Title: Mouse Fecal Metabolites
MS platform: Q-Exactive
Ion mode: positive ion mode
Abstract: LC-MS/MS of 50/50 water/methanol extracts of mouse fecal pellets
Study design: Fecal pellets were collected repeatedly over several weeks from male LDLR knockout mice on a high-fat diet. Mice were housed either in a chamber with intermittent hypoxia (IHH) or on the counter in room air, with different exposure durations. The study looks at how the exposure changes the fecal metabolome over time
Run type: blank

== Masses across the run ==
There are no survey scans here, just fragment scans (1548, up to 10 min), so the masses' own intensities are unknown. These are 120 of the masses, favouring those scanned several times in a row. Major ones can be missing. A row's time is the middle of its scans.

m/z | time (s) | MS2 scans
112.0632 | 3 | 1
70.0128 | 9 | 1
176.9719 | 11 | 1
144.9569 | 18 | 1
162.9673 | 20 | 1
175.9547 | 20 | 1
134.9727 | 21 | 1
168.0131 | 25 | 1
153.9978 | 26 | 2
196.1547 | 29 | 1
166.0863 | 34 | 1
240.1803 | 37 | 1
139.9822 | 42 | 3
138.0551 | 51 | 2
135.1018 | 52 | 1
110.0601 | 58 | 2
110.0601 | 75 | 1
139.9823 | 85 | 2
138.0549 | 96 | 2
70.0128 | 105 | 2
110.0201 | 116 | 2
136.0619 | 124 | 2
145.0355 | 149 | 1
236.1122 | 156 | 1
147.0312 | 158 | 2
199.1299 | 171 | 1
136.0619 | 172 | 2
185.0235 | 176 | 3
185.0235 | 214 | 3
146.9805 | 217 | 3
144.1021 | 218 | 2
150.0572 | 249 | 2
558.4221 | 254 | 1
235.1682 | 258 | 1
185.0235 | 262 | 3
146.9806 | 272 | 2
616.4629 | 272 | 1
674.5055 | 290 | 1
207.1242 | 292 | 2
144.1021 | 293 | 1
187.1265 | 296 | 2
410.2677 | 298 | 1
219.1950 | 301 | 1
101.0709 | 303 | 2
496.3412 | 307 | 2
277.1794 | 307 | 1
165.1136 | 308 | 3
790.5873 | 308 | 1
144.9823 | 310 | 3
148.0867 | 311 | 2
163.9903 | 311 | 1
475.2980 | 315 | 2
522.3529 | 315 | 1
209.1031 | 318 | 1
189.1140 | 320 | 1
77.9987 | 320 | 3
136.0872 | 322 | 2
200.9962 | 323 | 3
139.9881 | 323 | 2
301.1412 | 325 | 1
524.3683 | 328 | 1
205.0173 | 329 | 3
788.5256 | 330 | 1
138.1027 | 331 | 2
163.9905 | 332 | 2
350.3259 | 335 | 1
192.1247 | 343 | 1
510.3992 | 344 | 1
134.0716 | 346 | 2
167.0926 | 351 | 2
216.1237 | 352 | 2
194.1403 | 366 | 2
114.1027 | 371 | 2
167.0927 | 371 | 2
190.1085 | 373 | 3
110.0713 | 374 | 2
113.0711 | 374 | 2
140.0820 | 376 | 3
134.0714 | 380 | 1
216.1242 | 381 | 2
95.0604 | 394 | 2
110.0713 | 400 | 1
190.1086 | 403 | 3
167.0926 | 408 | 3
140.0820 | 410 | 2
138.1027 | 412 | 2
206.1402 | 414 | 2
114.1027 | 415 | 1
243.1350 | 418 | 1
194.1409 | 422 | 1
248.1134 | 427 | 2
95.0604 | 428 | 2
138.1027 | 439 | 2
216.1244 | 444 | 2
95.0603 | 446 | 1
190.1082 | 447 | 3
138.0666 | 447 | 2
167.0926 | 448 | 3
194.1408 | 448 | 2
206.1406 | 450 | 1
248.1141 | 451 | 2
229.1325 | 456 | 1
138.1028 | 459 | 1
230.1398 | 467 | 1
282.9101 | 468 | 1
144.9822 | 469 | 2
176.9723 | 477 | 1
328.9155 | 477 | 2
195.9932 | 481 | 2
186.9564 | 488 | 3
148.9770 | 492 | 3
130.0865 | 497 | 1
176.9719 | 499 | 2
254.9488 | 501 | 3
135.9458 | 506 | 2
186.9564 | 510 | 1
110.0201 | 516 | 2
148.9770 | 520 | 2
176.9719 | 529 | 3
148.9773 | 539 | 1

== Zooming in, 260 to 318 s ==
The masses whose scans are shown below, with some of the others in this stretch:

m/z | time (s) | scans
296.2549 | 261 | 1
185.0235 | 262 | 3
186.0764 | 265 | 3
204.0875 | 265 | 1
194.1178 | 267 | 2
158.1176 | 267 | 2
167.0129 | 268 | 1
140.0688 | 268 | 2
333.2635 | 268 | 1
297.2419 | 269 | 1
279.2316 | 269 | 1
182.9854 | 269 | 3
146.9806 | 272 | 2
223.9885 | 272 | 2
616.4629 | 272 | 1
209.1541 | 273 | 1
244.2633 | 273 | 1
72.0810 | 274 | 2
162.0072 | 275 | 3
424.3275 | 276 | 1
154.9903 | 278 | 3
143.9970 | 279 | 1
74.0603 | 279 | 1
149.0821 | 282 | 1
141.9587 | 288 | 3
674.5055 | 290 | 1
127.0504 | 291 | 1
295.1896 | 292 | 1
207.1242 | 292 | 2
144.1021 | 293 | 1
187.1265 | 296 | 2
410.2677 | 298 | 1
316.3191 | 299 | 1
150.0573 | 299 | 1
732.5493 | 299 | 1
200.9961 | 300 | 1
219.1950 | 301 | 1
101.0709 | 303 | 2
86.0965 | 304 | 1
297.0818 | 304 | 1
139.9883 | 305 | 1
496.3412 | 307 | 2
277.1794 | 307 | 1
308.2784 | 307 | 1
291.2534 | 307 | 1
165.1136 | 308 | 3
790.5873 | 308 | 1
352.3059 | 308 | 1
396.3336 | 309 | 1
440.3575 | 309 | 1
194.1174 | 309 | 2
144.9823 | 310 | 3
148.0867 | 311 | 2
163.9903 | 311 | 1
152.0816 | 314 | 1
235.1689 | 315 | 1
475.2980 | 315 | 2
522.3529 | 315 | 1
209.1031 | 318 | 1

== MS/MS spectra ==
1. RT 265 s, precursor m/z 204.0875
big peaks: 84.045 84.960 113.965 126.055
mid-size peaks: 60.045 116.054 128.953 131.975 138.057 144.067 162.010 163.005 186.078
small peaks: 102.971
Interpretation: Tentatively N-acetylglucosamine, CC(=O)NC1C(O)OC(CO)C(O)C1O or a related isomer (C8H15NO6, [M+H-H2O]+).

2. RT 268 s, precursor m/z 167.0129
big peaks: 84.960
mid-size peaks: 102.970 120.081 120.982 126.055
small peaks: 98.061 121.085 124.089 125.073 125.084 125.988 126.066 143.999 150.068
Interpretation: Likely calcium adduct ion: CaC5H7N2O2+. (p = 0.89)

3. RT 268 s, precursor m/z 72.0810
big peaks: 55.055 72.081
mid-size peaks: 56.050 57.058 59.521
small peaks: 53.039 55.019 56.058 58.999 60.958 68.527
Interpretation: C4H10N+; most likely C4H9N as [M+H]+. No structure assigned. (p = 0.86).
Peak formulas, by exact mass: 55.055 C4H7+; 56.050 C3H6N+; 72.081 C4H10N+ (precursor)

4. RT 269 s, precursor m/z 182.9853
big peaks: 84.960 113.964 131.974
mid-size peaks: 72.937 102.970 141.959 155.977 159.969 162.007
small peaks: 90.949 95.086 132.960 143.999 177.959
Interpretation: Likely inorganic or metal-containing ion. (p = 0.80)

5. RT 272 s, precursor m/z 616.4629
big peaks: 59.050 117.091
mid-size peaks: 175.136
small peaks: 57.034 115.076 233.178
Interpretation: Likely PPG (10), CC(O)COC(C)COC(C)COC(C)COC(C)COC(C)COC(C)COC(C)COC(C)COC(C)CO (C30H62O11, [M+NH4]+). (p = 0.81).
Peak formulas, by exact mass: 57.034 C3H5O+; 59.050 C3H7O+; 117.091 C6H13O2+
Chance of each structure for C30H62O11 [M+NH4]+: 0.81 PPG (10), CC(O)COC(C)COC(C)COC(C)COC(C)COC(C)COC(C)COC(C)COC(C)COC(C)CO; 0.06 CC(O)COC(C)COC(C)COC(C)COC(C)COCC(C)OCC(C)OCC(C)OCC(C)OCC(C)O; 0.13 something else

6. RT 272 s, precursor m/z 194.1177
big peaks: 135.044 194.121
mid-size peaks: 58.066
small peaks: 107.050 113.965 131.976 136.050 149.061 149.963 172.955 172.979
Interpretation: Candidate ion formulas, none certain: C11H16NO2+ 0.60. If right, neutral C11H15NO2, [M+H]+. If C11H16NO2+: fragments: 135.044 C8H7O2+, 107.050 C7H7O+, 58.066 C3H8N+. Losses from the precursor: C3H9N to 135.044.

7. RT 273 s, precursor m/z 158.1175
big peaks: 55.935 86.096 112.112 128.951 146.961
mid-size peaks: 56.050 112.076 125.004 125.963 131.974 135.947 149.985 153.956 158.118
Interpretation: C8H16NO2+; most likely C8H15NO2 as [M+H]+. No structure assigned. Much of the strong signal is not assigned to this ion.

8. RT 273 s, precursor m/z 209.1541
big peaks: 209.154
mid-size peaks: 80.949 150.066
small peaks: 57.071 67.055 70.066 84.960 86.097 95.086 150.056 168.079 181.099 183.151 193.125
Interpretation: Small ions: 95.086 C7H11+, 86.097 C5H12N+, 67.055 C5H7+, 57.071 C4H9+. Possible markers: 86.097 (leucine or isoleucine immonium).

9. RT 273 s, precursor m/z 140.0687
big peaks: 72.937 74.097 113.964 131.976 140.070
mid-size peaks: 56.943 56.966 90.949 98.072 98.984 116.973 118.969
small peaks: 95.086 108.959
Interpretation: No confident match or formula.

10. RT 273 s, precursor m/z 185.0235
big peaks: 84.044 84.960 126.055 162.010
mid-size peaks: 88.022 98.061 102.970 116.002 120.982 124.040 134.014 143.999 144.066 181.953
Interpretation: Not annotated.

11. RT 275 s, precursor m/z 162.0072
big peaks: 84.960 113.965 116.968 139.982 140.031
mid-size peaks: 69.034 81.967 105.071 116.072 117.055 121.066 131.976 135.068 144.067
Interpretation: Likely inorganic or metal-containing ion. A better scan would help confirm this. (p = 0.78)

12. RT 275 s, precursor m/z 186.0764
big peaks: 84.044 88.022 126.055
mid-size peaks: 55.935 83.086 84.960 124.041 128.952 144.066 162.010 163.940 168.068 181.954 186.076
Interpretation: The ion is C8H12NO4+. A better scan would help confirm this. (p = 0.93).
Peak formulas, by exact mass: 83.086 C6H11+; 84.044 C4H6NO+; 126.055 C6H8NO2+; 144.066 C6H10NO3+; 186.076 C8H12NO4+ (precursor)

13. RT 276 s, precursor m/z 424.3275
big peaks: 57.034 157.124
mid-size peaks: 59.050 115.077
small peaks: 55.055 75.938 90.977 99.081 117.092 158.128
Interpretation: Tentatively C=CCOCC(C)OCC(C)OCC(C)OCC(C)OCC(C)OCC(C)O (C21H42O7, [M+NH4]+). (p = 0.60).
Peak formulas, by exact mass: 55.055 C4H7+; 57.034 C3H5O+; 59.050 C3H7O+; 99.081 C6H11O+; 115.077 C6H11O2+; 117.092 C6H13O2+
Chance of each structure for C21H42O7 [M+NH4]+: 0.60 C=CCOCC(C)OCC(C)OCC(C)OCC(C)OCC(C)OCC(C)O; 0.03 C=CCOC(C)COC(C)COC(C)COC(C)COC(C)COC(C)CO (in silico); 0.37 something else

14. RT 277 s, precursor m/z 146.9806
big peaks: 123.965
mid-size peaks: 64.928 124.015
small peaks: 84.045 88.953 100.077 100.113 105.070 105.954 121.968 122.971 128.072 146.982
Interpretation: Likely inorganic or metal-containing ion. A better scan would help confirm this. (p = 0.78)

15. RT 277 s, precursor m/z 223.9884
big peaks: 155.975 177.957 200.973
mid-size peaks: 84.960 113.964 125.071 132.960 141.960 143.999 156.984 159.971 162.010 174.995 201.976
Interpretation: Likely inorganic or metal-containing ion. (p = 0.80)

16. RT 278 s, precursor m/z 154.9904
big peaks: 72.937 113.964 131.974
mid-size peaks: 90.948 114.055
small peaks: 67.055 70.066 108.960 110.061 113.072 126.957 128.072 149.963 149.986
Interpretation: Likely inorganic or metal-containing ion. (p = 0.80)

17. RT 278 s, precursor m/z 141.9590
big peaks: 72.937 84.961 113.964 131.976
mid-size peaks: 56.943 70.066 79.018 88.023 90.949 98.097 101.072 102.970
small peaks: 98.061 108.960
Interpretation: Likely iron adduct ion: FeC3H4NO2+. (p = 0.97)

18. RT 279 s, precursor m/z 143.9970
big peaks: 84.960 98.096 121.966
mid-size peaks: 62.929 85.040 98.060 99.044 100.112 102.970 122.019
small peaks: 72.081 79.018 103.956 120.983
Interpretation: Likely inorganic or metal-containing ion. A better scan would help confirm this. (p = 0.78)

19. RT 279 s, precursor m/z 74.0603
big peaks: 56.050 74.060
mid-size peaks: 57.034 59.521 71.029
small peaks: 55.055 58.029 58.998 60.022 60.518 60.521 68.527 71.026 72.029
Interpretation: C3H8NO+; most likely C3H7NO as [M+H]+. No structure assigned. (p = 0.96).
Peak formulas, by exact mass: 56.050 C3H6N+; 57.034 C3H5O+; 58.029 C2H4NO+; 74.060 C3H8NO+ (precursor)
Chance of each structure for C3H7NO [M+H]+: 0.26 Aminoacetone, CC(=O)CN; 0.04 Propanamide, CCC(N)=O; 0.03 3-Aminopropanal, NCCC=O; 0.67 something else

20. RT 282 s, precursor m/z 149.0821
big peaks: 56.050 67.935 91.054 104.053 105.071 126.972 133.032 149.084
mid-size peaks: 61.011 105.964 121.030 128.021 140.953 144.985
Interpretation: Small ions: 91.054 C7H7+, 56.050 C3H6N+. Possible markers: 91.054 (benzyl or tropylium).

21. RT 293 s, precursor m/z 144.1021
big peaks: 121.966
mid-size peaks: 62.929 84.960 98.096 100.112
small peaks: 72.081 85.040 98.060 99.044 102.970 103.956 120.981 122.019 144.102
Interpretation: The ion is C7H14NO2+. Much of the strong signal is not assigned to this ion.

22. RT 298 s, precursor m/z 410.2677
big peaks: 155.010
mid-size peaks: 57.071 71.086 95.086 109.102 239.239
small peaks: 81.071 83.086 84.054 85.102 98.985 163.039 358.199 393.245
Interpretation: Tentatively CPA(16:0/0:0), CCCCCCCCCCCCCCCC(=O)OCC1COP(=O)(O)O1 or a related isomer (C19H37O6P, [M+NH4]+). (p = 0.69).
Peak formulas, by exact mass: 57.071 C4H9+; 71.086 C5H11+; 81.071 C6H9+; 83.086 C6H11+; 95.086 C7H11+; 98.985 H4O4P+; 109.102 C8H13+; 155.010 C3H8O5P+; 239.239 C16H31O+

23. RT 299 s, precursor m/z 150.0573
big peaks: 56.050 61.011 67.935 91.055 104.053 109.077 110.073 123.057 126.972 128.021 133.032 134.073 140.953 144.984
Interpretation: Ion formula probably C5H12NO2S+. A better scan would help confirm this.

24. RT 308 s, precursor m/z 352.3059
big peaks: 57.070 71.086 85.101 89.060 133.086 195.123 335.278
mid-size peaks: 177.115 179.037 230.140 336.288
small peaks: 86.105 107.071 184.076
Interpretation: C18H42NO5+; most likely C18H38O5 as [M+NH4]+. No structure assigned. A better scan would help confirm this. (p = 0.89).
Peak formulas, by exact mass: 57.070 C4H9+; 71.086 C5H11+; 85.101 C6H13+; 107.071 C4H11O3+; 195.123 C8H19O5+; 335.278 C18H39O5+
Chance of each structure for C18H38O5 [M+NH4]+: 0.26 2-[2-[2-(2-decoxyethoxy)ethoxy]ethoxy]ethanol, CCCCCCCCCCOCCOCCOCCOCCO; 0.03 2-[2-[2-[2-(8-methylnonoxy)ethoxy]ethoxy]ethoxy]ethanol, CC(C)CCCCCCCOCCOCCOCCOCCO; 0.71 something else

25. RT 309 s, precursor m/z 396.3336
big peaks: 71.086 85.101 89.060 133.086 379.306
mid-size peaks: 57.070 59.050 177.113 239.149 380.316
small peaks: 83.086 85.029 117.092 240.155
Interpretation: Tentatively 2-[2-[2-[2-(2-decoxyethoxy)ethoxy]ethoxy]ethoxy]ethanol, CCCCCCCCCCOCCOCCOCCOCCOCCO or a related isomer (C20H42O6, [M+NH4]+). (p = 0.51).
Peak formulas, by exact mass: 57.070 C4H9+; 59.050 C3H7O+; 71.086 C5H11+; 83.086 C6H11+; 85.029 C4H5O2+; 85.101 C6H13+; 89.060 C4H9O2+; 117.092 C6H13O2+; 133.086 C6H13O3+; 177.113 C8H17O4+; 239.149 C10H23O6+; 379.306 C20H43O6+

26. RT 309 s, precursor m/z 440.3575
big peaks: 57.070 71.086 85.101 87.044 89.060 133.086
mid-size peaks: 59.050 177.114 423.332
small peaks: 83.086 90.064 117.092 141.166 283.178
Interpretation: Tentatively CCCCCCCCCCOCCOCCOCCOCCOCCOCCO or a related isomer (C22H46O7, [M+NH4]+). (p = 0.62).
Peak formulas, by exact mass: 57.070 C4H9+; 59.050 C3H7O+; 71.086 C5H11+; 83.086 C6H11+; 85.101 C6H13+; 87.044 C4H7O2+; 89.060 C4H9O2+; 133.086 C6H13O3+; 423.332 C22H47O7+

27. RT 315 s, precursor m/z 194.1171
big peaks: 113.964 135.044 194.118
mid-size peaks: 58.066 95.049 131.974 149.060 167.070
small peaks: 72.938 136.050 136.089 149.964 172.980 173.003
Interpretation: C11H16NO2+; most likely C11H15NO2 as [M+H]+. No structure assigned. A better scan would help confirm this. (p = 0.78).
Peak formulas, by exact mass: 58.066 C3H8N+; 95.049 C6H7O+; 135.044 C8H7O2+; 149.060 C9H9O2+; 194.118 C11H16NO2+ (precursor)

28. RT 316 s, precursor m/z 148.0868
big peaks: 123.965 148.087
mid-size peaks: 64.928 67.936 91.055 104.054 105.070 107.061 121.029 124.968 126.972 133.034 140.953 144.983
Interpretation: Ion formula probably C8H10N3+. A better scan would help confirm this. Much of the strong signal is not assigned to this ion.

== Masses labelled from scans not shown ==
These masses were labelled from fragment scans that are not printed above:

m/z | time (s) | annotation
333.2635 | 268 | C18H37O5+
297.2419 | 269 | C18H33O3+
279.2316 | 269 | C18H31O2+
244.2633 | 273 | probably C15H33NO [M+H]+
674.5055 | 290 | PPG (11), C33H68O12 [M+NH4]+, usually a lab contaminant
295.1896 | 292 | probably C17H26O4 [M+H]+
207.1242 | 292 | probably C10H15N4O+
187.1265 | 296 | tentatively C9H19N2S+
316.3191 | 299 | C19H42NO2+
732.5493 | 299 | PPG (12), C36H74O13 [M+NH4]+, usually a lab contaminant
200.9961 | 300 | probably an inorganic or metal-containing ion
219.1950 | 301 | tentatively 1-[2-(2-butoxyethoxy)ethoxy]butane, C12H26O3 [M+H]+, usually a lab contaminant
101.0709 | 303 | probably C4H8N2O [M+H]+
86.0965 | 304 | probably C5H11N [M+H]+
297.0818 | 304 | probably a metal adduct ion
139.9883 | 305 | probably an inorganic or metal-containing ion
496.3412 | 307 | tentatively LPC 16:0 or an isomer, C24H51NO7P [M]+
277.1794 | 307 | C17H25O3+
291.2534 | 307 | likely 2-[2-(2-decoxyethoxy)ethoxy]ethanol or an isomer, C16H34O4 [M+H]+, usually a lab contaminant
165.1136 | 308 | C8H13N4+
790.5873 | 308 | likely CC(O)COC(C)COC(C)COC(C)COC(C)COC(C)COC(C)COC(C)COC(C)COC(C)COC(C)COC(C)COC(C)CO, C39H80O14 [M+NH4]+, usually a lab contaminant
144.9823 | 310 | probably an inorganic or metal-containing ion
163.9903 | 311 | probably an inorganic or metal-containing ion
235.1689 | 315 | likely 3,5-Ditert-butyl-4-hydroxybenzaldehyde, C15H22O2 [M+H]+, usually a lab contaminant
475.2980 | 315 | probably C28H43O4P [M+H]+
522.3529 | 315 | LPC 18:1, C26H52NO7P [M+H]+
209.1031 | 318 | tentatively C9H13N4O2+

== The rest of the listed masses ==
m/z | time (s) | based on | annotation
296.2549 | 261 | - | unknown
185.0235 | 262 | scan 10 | unknown
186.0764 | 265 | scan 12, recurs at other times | probably C8H12NO4+ (perhaps background, or a peak's tail)
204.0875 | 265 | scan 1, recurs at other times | tentatively N-acetylglucosamine or an isomer, C8H15NO6 [M+H-H2O]+ (perhaps background, or a peak's tail)
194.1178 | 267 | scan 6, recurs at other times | unknown (perhaps background, or a peak's tail)
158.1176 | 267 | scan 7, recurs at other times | probably C8H15NO2 [M+H]+ (the spectrum may be mixed) (perhaps background, or a peak's tail)
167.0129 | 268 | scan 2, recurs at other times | probably a calcium adduct ion (perhaps background, or a peak's tail)
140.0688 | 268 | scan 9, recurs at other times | unknown (perhaps background, or a peak's tail)
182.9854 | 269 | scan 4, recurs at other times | probably an inorganic or metal-containing ion (perhaps background, or a peak's tail)
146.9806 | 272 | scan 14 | probably an inorganic or metal-containing ion
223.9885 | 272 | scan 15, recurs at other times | probably an inorganic or metal-containing ion (perhaps background, or a peak's tail)
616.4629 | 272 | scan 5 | likely PPG (10), C30H62O11 [M+NH4]+, usually a lab contaminant
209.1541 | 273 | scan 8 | unknown
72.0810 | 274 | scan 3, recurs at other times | probably C4H9N [M+H]+ (perhaps background, or a peak's tail)
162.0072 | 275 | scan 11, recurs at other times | probably an inorganic or metal-containing ion (perhaps background, or a peak's tail)
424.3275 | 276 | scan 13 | tentatively C=CCOCC(C)OCC(C)OCC(C)OCC(C)OCC(C)OCC(C)O, C21H42O7 [M+NH4]+, usually a lab contaminant
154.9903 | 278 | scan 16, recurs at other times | probably an inorganic or metal-containing ion (perhaps background, or a peak's tail)
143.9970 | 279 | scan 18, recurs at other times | probably an inorganic or metal-containing ion (perhaps background, or a peak's tail)
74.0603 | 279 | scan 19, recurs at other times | probably C3H7NO [M+H]+ (perhaps background, or a peak's tail)
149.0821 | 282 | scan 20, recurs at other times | unknown (perhaps background, or a peak's tail)
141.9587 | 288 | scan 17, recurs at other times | probably an iron adduct ion (perhaps background, or a peak's tail)
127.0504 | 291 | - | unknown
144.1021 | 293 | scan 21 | probably C7H14NO2+ (the spectrum may be mixed)
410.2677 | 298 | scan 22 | tentatively CPA(16:0/0:0) or an isomer, C19H37O6P [M+NH4]+
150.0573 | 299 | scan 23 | tentatively C5H12NO2S+
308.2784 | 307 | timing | probably [M+NH4]+ of the molecule that gives 291.2534 (likely 2-[2-(2-decoxyethoxy)ethoxy]ethanol or an isomer), usually a lab contaminant
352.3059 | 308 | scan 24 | probably C18H38O5 [M+NH4]+
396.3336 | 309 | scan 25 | tentatively 2-[2-[2-[2-(2-decoxyethoxy)ethoxy]ethoxy]ethoxy]ethanol or an isomer, C20H42O6 [M+NH4]+, usually a lab contaminant
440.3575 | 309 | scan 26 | tentatively CCCCCCCCCCOCCOCCOCCOCCOCCOCCO or an isomer, C22H46O7 [M+NH4]+, usually a lab contaminant
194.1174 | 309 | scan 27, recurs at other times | probably C11H15NO2 [M+H]+ (perhaps background, or a peak's tail)
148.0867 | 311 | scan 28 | tentatively C8H10N3+ (the spectrum may be mixed)
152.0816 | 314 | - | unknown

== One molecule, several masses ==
- At 307 s, 2 masses probably come from one molecule, likely 2-[2-(2-decoxyethoxy)ethoxy]ethanol or an isomer (C16H34O4), usually a lab contaminant: 291.2534 [M+H]+ and 308.2784 [M+NH4]+.